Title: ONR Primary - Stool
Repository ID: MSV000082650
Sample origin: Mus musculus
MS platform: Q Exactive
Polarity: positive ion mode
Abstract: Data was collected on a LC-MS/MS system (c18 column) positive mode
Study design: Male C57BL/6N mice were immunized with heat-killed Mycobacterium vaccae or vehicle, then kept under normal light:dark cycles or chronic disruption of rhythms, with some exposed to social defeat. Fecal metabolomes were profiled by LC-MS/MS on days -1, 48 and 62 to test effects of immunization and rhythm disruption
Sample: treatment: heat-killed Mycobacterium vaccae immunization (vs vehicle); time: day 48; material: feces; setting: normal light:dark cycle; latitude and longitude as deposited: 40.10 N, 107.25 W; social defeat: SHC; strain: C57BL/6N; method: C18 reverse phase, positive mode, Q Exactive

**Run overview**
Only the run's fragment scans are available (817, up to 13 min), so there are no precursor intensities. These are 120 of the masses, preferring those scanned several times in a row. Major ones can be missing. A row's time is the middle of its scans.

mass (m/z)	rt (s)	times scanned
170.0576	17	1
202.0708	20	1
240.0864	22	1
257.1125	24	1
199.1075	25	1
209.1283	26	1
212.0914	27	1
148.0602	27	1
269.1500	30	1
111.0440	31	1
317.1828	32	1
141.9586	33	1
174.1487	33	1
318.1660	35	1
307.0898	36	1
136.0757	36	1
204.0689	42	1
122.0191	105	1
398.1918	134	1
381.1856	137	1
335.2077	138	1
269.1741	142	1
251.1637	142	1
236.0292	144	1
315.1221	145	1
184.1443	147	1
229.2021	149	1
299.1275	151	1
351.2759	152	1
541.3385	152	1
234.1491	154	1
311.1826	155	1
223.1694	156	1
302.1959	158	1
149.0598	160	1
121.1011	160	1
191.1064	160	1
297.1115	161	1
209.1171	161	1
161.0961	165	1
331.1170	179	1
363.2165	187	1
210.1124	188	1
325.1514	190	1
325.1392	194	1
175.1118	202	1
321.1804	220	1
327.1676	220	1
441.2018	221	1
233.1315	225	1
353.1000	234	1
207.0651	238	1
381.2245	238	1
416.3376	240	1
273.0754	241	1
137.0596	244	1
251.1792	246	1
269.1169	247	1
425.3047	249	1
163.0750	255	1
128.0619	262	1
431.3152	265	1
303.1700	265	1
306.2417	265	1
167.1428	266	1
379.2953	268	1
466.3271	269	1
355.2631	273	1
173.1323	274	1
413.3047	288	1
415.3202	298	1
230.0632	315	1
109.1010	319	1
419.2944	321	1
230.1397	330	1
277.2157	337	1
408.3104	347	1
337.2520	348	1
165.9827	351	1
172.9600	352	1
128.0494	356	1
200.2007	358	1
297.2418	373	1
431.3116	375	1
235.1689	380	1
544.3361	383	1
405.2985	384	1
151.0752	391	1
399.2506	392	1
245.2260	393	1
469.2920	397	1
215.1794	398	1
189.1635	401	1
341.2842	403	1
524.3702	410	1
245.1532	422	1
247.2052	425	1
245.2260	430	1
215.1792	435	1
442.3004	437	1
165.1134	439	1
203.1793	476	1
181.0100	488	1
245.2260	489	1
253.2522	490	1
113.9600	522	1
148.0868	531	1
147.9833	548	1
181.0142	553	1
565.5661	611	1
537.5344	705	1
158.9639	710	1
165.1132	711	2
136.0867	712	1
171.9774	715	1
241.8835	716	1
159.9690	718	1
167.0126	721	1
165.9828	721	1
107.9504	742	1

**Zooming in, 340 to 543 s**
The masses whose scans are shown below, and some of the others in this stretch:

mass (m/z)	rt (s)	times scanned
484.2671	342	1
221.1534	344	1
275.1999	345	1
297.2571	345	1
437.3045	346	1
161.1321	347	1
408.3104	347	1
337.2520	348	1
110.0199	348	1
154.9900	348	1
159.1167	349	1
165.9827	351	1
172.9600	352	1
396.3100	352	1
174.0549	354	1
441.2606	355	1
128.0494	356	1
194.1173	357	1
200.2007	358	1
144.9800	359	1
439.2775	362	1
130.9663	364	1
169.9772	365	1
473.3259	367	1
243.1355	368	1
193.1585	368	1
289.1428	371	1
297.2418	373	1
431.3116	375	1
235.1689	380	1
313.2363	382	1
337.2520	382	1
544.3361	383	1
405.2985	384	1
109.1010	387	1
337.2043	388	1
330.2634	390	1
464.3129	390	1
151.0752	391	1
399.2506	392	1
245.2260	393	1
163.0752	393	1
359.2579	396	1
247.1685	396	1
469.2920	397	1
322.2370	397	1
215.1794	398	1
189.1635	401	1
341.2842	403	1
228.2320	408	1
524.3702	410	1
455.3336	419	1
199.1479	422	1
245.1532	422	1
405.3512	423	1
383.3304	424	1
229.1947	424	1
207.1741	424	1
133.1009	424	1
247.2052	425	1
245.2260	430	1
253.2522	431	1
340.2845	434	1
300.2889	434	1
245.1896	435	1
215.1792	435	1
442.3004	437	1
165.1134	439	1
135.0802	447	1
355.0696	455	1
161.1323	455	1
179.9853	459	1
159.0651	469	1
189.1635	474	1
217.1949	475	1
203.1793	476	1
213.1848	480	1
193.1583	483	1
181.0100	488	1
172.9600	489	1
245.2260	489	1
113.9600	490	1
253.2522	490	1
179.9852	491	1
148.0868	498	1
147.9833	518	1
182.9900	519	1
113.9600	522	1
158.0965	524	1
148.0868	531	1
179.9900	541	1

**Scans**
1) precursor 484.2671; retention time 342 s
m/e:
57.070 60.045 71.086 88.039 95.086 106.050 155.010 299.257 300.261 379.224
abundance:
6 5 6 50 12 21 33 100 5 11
A weak lead: LPS 15:0, C21H42NO9P, [M+H]+. (p = 0.59).
Peak formulas, by exact mass:
  57.070: C4H9+
  60.045: C2H6NO+
  71.086: C5H11+
  88.039: C3H6NO2+
  95.086: C7H11+
  106.050: C3H8NO3+
  155.010: C3H8O5P+
  299.257: C18H35O3+
  379.224: C18H36O6P+

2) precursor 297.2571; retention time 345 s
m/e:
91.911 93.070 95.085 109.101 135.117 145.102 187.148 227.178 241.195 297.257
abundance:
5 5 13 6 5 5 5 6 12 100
Ion formula C22H33+; adduct and structure open. (p = 0.91).
Peak formulas, by exact mass:
  93.070: C7H9+
  95.085: C7H11+
  109.101: C8H13+
  135.117: C10H15+
  145.102: C11H13+
  187.148: C14H19+
  241.195: C18H25+ (loss of C4H8)
  297.257: precursor
Chance of each structure for C22H36O2 [M+H-2H2O]+:
  Ganaxolone, CC(=O)C1CCC2C3CCC4CC(C)(O)CCC4(C)C3CCC12C 17%
  none of these 83%

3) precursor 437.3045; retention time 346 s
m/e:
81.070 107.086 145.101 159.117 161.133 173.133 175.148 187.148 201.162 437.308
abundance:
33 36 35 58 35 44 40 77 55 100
By mass alone: 173.133 C13H17+, 161.133 C12H17+, 159.117 C12H15+, 145.101 C11H13+, 107.086 C8H11+, 81.070 C6H9+.

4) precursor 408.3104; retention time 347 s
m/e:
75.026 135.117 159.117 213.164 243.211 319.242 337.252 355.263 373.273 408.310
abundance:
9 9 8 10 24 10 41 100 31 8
[M+NH4]+ of C24H38O4; a weak lead is 7alpha-hydroxy-3-oxo-5beta-cholan-24-oate, CC(CCC(=O)O)C1CCC2C3C(O)CC4CC(=O)CCC4(C)C3CCC12C or something close to it. (p = 0.67).
Peak formulas, by exact mass:
  135.117: C10H15+
  159.117: C12H15+
  213.164: C16H21+
  243.211: C18H27+
  319.242: C24H31+
  337.252: C24H33O+
  355.263: C24H35O2+ (loss of 2 H2O + NH3)
  373.273: C24H37O3+ (loss of H2O + NH3)
  408.310: precursor

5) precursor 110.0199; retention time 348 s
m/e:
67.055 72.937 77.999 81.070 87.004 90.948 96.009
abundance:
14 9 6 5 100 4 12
No confident match or formula.

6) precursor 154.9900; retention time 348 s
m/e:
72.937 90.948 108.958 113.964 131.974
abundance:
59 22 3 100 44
Reads as inorganic or metal-containing ion. (p = 0.80)

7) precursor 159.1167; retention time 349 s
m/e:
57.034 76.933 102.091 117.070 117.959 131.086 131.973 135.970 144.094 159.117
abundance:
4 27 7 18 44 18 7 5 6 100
Ion formula C12H15+; adduct and structure open. A better scan would help confirm this.

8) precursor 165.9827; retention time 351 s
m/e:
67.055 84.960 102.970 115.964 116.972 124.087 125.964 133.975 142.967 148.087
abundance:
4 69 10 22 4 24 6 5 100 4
Reads as inorganic or metal-containing ion. (p = 0.80)

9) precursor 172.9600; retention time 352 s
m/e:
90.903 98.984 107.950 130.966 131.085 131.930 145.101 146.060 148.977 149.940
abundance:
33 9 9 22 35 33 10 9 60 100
Reads as inorganic or metal-containing ion. (p = 0.80)

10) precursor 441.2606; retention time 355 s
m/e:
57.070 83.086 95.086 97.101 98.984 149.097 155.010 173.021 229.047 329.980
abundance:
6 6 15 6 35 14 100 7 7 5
A weak lead: LPG O-14:1, C20H41O8P, [M+H]+. (p = 0.67).
Peak formulas, by exact mass:
  57.070: C4H9+
  83.086: C6H11+
  95.086: C7H11+
  97.101: C7H13+
  98.984: H4O4P+
  149.097: C10H13O+
  155.010: C3H8O5P+
  173.021: C3H10O6P+
  229.047: C6H14O7P+

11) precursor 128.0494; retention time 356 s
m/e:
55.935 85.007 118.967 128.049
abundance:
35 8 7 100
Best ion formula, uncertain: C9H6N+. This ion alone may not settle the call.

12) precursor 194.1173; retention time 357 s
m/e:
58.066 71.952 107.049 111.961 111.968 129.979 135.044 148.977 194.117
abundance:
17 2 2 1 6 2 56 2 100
[M]+ of C11H16NO2; best candidate, uncertain: (4-carboxyphenyl)methyl-trimethylazanium, C[N+](C)(C)Cc1ccc(C(=O)O)cc1. (p = 0.58).
Peak formulas, by exact mass:
  58.066: C3H8N+
  135.044: C8H7O2+ (loss of C3H9N)
  194.117: precursor
Chance of each structure for C11H16NO2 [M]+:
  (4-carboxyphenyl)methyl-trimethylazanium, C[N+](C)(C)Cc1ccc(C(=O)O)cc1 58%
  (3-carboxyphenyl)methyl-trimethylazanium, C[N+](C)(C)Cc1cccc(C(=O)O)c1 6%
  none of these 36%

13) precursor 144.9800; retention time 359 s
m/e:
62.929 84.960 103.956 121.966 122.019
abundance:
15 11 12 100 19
Reads as inorganic or metal-containing ion. (p = 0.80)

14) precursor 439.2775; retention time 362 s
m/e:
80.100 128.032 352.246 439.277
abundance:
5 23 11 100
Best ion formula, uncertain: C21H40N2NaO6+. (p = 0.90).
Peak formulas, by exact mass:
  128.032: C3H7NNaO3+
  352.246: C18H35NNaO4+ (loss of C3H5NO2)
  439.277: precursor

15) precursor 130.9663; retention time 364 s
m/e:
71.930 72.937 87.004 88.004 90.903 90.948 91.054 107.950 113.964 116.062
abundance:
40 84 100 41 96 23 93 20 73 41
Reads as inorganic or metal-containing ion. (p = 0.80)

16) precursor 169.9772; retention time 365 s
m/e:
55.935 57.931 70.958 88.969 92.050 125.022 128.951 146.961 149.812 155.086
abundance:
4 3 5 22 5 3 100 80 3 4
Reads as inorganic or metal-containing ion. (p = 0.80)

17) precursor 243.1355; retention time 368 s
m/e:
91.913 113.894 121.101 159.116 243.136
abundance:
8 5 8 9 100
Best ion formula, uncertain: C14H20NaO2+. A better scan would help confirm this. (p = 0.74).
Peak formulas, by exact mass:
  121.101: C9H13+
  159.116: C12H15+ (loss of C2H5NaO2)
  243.136: precursor

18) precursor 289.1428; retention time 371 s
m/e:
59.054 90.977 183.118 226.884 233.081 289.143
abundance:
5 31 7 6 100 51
C17H21O4+; most likely C17H20O4 as [M+H]+. No structure assigned. (p = 0.72).
Peak formulas, by exact mass:
  233.081: C13H13O4+ (loss of C4H8)
  289.143: precursor
Chance of each structure for C17H20O4 [M+H]+:
  CCCc1cc(=O)oc2cc(O)c3c(c12)OC(C)(C)CC3 9%
  CCc1cc(=O)oc2c3c(cc(OC)c12)OC(C)(C)CC3 5%
  2,6-dimethoxy-5-methyl-3-(3-methylbut-2-enyl)chromen-4-one, COc1ccc2oc(OC)c(CC=C(C)C)c(=O)c2c1C 4%
  none of these 82%

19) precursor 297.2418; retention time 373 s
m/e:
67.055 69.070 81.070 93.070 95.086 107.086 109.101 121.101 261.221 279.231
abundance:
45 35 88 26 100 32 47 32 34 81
A weak lead: FA 18:1;O2, C18H34O4, [M+H-H2O]+. (p = 0.55).
Peak formulas, by exact mass:
  67.055: C5H7+
  69.070: C5H9+
  81.070: C6H9+
  93.070: C7H9+
  95.086: C7H11+
  107.086: C8H11+
  109.101: C8H13+
  121.101: C9H13+
  261.221: C18H29O+ (loss of 2 H2O)
  279.231: C18H31O2+ (loss of H2O)

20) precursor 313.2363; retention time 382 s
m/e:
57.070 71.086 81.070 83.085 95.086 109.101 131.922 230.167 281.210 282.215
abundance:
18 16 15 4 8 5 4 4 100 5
Best ion formula, uncertain: C18H33O4+. This ion alone may not settle the call. (p = 0.65).
Peak formulas, by exact mass:
  57.070: C4H9+
  71.086: C5H11+
  81.070: C6H9+
  83.085: C6H11+
  95.086: C7H11+
  109.101: C8H13+
  281.210: C17H29O3+ (loss of CH4O)

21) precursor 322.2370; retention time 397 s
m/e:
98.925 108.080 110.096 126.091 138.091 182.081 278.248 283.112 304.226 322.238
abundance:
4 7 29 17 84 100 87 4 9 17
Ion formula C19H32NO3+; adduct and structure open. (p = 0.98).
Peak formulas, by exact mass:
  108.080: C7H10N+
  110.096: C7H12N+
  126.091: C7H12NO+
  138.091: C8H12NO+
  182.081: C9H12NO3+
  278.248: C18H32NO+ (loss of CO2)
  304.226: C19H30NO2+ (loss of H2O)
  322.238: precursor

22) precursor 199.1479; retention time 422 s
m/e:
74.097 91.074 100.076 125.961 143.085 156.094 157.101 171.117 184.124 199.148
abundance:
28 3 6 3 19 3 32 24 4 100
Ion formula C15H19+; adduct and structure open. (p = 1.00).
Peak formulas, by exact mass:
  143.085: C11H11+ (loss of C4H8)
  156.094: C12H12+•
  157.101: C12H13+ (loss of C3H6)
  171.117: C13H15+ (loss of C2H4)
  184.124: C14H16+•
  199.148: precursor

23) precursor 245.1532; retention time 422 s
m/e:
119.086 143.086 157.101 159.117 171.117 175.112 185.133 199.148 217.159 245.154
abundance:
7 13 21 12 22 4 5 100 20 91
Ion formula C16H21O2+; adduct and structure open. (p = 0.99).
Peak formulas, by exact mass:
  119.086: C9H11+
  143.086: C11H11+
  157.101: C12H13+ (loss of C4H8O2)
  159.117: C12H15+ (loss of C4H6O2)
  171.117: C13H15+ (loss of C3H6O2)
  175.112: C12H15O+ (loss of C4H6O)
  185.133: C14H17+ (loss of C2H4O2)
  199.148: C15H19+ (loss of CH2O2)
  217.159: C15H21O+ (loss of CO)
  245.154: precursor

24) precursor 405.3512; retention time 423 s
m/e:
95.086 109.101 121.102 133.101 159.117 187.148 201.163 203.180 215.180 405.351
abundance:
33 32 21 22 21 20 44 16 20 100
Ion formula C30H45+; adduct and structure open. (p = 0.98).
Peak formulas, by exact mass:
  95.086: C7H11+
  109.101: C8H13+
  121.102: C9H13+
  133.101: C10H13+
  159.117: C12H15+
  187.148: C14H19+
  201.163: C15H21+
  203.180: C15H23+
  215.180: C16H23+
  405.351: precursor

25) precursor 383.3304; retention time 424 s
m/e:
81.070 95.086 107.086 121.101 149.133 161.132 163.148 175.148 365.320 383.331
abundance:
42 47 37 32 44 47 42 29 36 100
Ion formula C27H43O+; adduct and structure open. (p = 1.00).
Peak formulas, by exact mass:
  81.070: C6H9+
  95.086: C7H11+
  107.086: C8H11+
  121.101: C9H13+
  149.133: C11H17+
  161.132: C12H17+
  163.148: C12H19+
  175.148: C13H19+
  365.320: C27H41+ (loss of H2O)
  383.331: precursor

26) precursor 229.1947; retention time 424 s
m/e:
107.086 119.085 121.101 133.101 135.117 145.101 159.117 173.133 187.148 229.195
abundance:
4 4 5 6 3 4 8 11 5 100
Ion formula C17H25+; adduct and structure open. (p = 0.99).
Peak formulas, by exact mass:
  107.086: C8H11+
  119.085: C9H11+
  121.101: C9H13+
  133.101: C10H13+ (loss of C7H12)
  135.117: C10H15+ (loss of C7H10)
  145.101: C11H13+ (loss of C6H12)
  159.117: C12H15+ (loss of C5H10)
  173.133: C13H17+ (loss of C4H8)
  187.148: C14H19+ (loss of C3H6)
  229.195: precursor

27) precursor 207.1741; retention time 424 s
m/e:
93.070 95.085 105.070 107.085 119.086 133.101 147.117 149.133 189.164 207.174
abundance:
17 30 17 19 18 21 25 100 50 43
Ion formula C14H23O+; adduct and structure open. (p = 1.00).
Peak formulas, by exact mass:
  93.070: C7H9+
  95.085: C7H11+
  105.070: C8H9+
  107.085: C8H11+
  119.086: C9H11+ (loss of C5H12O)
  133.101: C10H13+ (loss of C4H10O)
  147.117: C11H15+ (loss of C3H8O)
  149.133: C11H17+ (loss of C3H6O)
  189.164: C14H21+ (loss of H2O)
  207.174: precursor
Chance of each structure for C14H22O [M+H]+:
  alpha-Irone, CC(=O)C=CC1C(C)=CCC(C)C1(C)C 10%
  none of these 90%

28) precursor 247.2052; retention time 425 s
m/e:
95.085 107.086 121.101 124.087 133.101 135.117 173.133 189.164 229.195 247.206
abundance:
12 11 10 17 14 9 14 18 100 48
Ion formula C17H27O+; adduct and structure open. (p = 1.00).
Peak formulas, by exact mass:
  95.085: C7H11+
  107.086: C8H11+
  121.101: C9H13+
  133.101: C10H13+
  135.117: C10H15+
  173.133: C13H17+ (loss of C4H10O)
  189.164: C14H21+ (loss of C3H6O)
  229.195: C17H25+ (loss of H2O)
  247.206: precursor
Chance of each structure for C17H26O [M+H]+:
  CC(=O)CC1(C)C2CC3(CC=C2C)C(C)CCC13 13%
  CCC=CCC=CCC=CCC=CCCC(C)=O (in silico) 3%
  none of these 84%

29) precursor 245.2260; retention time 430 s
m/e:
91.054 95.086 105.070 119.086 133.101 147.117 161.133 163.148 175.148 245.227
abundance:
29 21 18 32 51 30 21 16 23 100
Ion formula C18H29+; adduct and structure open. (p = 1.00).
Peak formulas, by exact mass:
  91.054: C7H7+
  95.086: C7H11+
  105.070: C8H9+
  119.086: C9H11+
  133.101: C10H13+
  147.117: C11H15+ (loss of C7H14)
  161.133: C12H17+ (loss of C6H12)
  163.148: C12H19+ (loss of C6H10)
  175.148: C13H19+ (loss of C5H10)
  245.227: precursor

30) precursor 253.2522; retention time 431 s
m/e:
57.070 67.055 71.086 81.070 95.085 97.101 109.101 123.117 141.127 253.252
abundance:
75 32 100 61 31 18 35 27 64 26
Ion formula C17H33O+; adduct and structure open. (p = 1.00).
Peak formulas, by exact mass:
  57.070: C4H9+
  67.055: C5H7+
  71.086: C5H11+
  81.070: C6H9+
  95.085: C7H11+
  97.101: C7H13+
  109.101: C8H13+
  123.117: C9H15+
  141.127: C9H17O+
  253.252: precursor

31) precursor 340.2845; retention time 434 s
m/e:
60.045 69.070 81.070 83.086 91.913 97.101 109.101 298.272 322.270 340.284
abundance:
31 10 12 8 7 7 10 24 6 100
Ion formula C20H38NO3+; adduct and structure open. (p = 0.99).
Peak formulas, by exact mass:
  60.045: C2H6NO+
  69.070: C5H9+
  81.070: C6H9+
  83.086: C6H11+
  97.101: C7H13+
  109.101: C8H13+
  340.284: precursor

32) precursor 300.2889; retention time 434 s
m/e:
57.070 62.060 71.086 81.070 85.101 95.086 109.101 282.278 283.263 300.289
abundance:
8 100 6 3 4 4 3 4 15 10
Level 2: Palmitoylethanolamide | C18H37NO2 | [M+H]+ | CCCCCCCCCCCCCCCC(=O)NCCO Lipid shorthand: NAE 16:0. Chain isomers are possible.
Peak formulas, by exact mass:
  57.070: C4H9+
  62.060: C2H8NO+
  71.086: C5H11+
  81.070: C6H9+
  85.101: C6H13+
  95.086: C7H11+
  109.101: C8H13+
  282.278: C18H36NO+ (loss of H2O)
  283.263: C18H35O2+ (loss of NH3)
  300.289: precursor

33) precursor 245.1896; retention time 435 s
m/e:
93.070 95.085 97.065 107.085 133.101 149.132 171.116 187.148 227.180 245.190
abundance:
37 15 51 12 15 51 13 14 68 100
Ion formula C17H25O+; adduct and structure open. (p = 1.00).
Peak formulas, by exact mass:
  93.070: C7H9+
  95.085: C7H11+
  97.065: C6H9O+
  107.085: C8H11+
  133.101: C10H13+
  149.132: C11H17+ (loss of C6H8O)
  171.116: C13H15+ (loss of C4H10O)
  187.148: C14H19+ (loss of C3H6O)
  227.180: C17H23+ (loss of H2O)
  245.190: precursor

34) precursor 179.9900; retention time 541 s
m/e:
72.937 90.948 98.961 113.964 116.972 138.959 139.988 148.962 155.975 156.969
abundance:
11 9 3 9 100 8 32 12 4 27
Reads as inorganic or metal-containing ion. (p = 0.80)

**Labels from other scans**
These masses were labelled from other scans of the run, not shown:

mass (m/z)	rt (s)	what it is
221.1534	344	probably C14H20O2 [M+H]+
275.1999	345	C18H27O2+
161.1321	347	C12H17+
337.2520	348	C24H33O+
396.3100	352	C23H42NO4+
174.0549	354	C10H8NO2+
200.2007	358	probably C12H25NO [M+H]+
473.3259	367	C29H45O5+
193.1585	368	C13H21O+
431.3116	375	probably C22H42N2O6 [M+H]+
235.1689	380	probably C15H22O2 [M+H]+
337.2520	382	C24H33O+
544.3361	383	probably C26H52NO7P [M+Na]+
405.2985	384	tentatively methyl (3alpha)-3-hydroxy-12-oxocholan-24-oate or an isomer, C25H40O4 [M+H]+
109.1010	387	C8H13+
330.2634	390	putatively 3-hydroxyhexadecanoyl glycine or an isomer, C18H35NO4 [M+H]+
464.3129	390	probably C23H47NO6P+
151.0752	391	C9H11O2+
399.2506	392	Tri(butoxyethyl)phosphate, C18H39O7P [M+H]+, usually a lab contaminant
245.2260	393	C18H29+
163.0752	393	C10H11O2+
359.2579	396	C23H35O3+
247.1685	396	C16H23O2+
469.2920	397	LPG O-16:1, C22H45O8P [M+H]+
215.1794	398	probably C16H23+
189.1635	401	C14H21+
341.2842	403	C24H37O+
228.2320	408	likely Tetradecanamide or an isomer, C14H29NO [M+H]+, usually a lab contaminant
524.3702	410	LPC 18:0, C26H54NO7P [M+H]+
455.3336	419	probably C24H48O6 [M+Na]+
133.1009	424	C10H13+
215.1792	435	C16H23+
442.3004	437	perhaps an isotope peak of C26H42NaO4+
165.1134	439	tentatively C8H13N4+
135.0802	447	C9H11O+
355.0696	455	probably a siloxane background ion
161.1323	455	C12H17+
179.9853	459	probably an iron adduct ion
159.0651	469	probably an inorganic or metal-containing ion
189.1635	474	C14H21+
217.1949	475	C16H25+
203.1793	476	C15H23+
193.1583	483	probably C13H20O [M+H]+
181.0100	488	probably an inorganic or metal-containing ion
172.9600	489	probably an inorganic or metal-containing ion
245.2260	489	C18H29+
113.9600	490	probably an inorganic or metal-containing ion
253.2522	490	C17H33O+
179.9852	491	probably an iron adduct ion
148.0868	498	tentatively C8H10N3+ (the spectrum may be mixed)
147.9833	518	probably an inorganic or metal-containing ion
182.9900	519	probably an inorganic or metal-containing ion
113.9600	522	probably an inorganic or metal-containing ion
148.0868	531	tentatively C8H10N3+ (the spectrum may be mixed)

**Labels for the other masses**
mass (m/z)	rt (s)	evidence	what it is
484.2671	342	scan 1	tentatively LPS 15:0, C21H42NO9P [M+H]+
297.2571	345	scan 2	C22H33+
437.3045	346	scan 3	not assigned
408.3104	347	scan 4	tentatively 7alpha-hydroxy-3-oxo-5beta-cholan-24-oate or an isomer, C24H38O4 [M+NH4]+
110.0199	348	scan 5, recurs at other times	not assigned (perhaps background, or a peak's tail)
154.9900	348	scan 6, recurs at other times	probably an inorganic or metal-containing ion (perhaps background, or a peak's tail)
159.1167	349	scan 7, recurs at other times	probably C12H15+ (perhaps background, or a peak's tail)
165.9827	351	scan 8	probably an inorganic or metal-containing ion
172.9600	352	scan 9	probably an inorganic or metal-containing ion
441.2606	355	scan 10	tentatively LPG O-14:1, C20H41O8P [M+H]+
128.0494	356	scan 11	tentatively C9H6N+
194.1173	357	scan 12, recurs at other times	tentatively (4-carboxyphenyl)methyl-trimethylazanium, C11H16NO2 [M]+, usually a lab contaminant (perhaps background, or a peak's tail)
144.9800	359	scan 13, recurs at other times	probably an inorganic or metal-containing ion (perhaps background, or a peak's tail)
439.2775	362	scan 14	tentatively C21H40N2NaO6+
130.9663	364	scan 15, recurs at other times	probably an inorganic or metal-containing ion (perhaps background, or a peak's tail)
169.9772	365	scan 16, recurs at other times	probably an inorganic or metal-containing ion (perhaps background, or a peak's tail)
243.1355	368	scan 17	tentatively C14H20NaO2+
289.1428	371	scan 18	probably C17H20O4 [M+H]+
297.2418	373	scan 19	tentatively FA 18:1;O2, C18H34O4 [M+H-H2O]+
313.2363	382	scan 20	tentatively C18H33O4+
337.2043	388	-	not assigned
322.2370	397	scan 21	C19H32NO3+
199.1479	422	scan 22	C15H19+
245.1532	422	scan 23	C16H21O2+
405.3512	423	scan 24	C30H45+
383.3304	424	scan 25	C27H43O+
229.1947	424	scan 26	C17H25+
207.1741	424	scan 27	C14H23O+
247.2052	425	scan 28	C17H27O+
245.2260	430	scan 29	C18H29+
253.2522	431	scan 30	C17H33O+
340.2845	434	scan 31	C20H38NO3+
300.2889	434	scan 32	putatively Palmitoylethanolamide or an isomer, C18H37NO2 [M+H]+
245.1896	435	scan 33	C17H25O+
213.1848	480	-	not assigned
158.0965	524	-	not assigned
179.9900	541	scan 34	probably an inorganic or metal-containing ion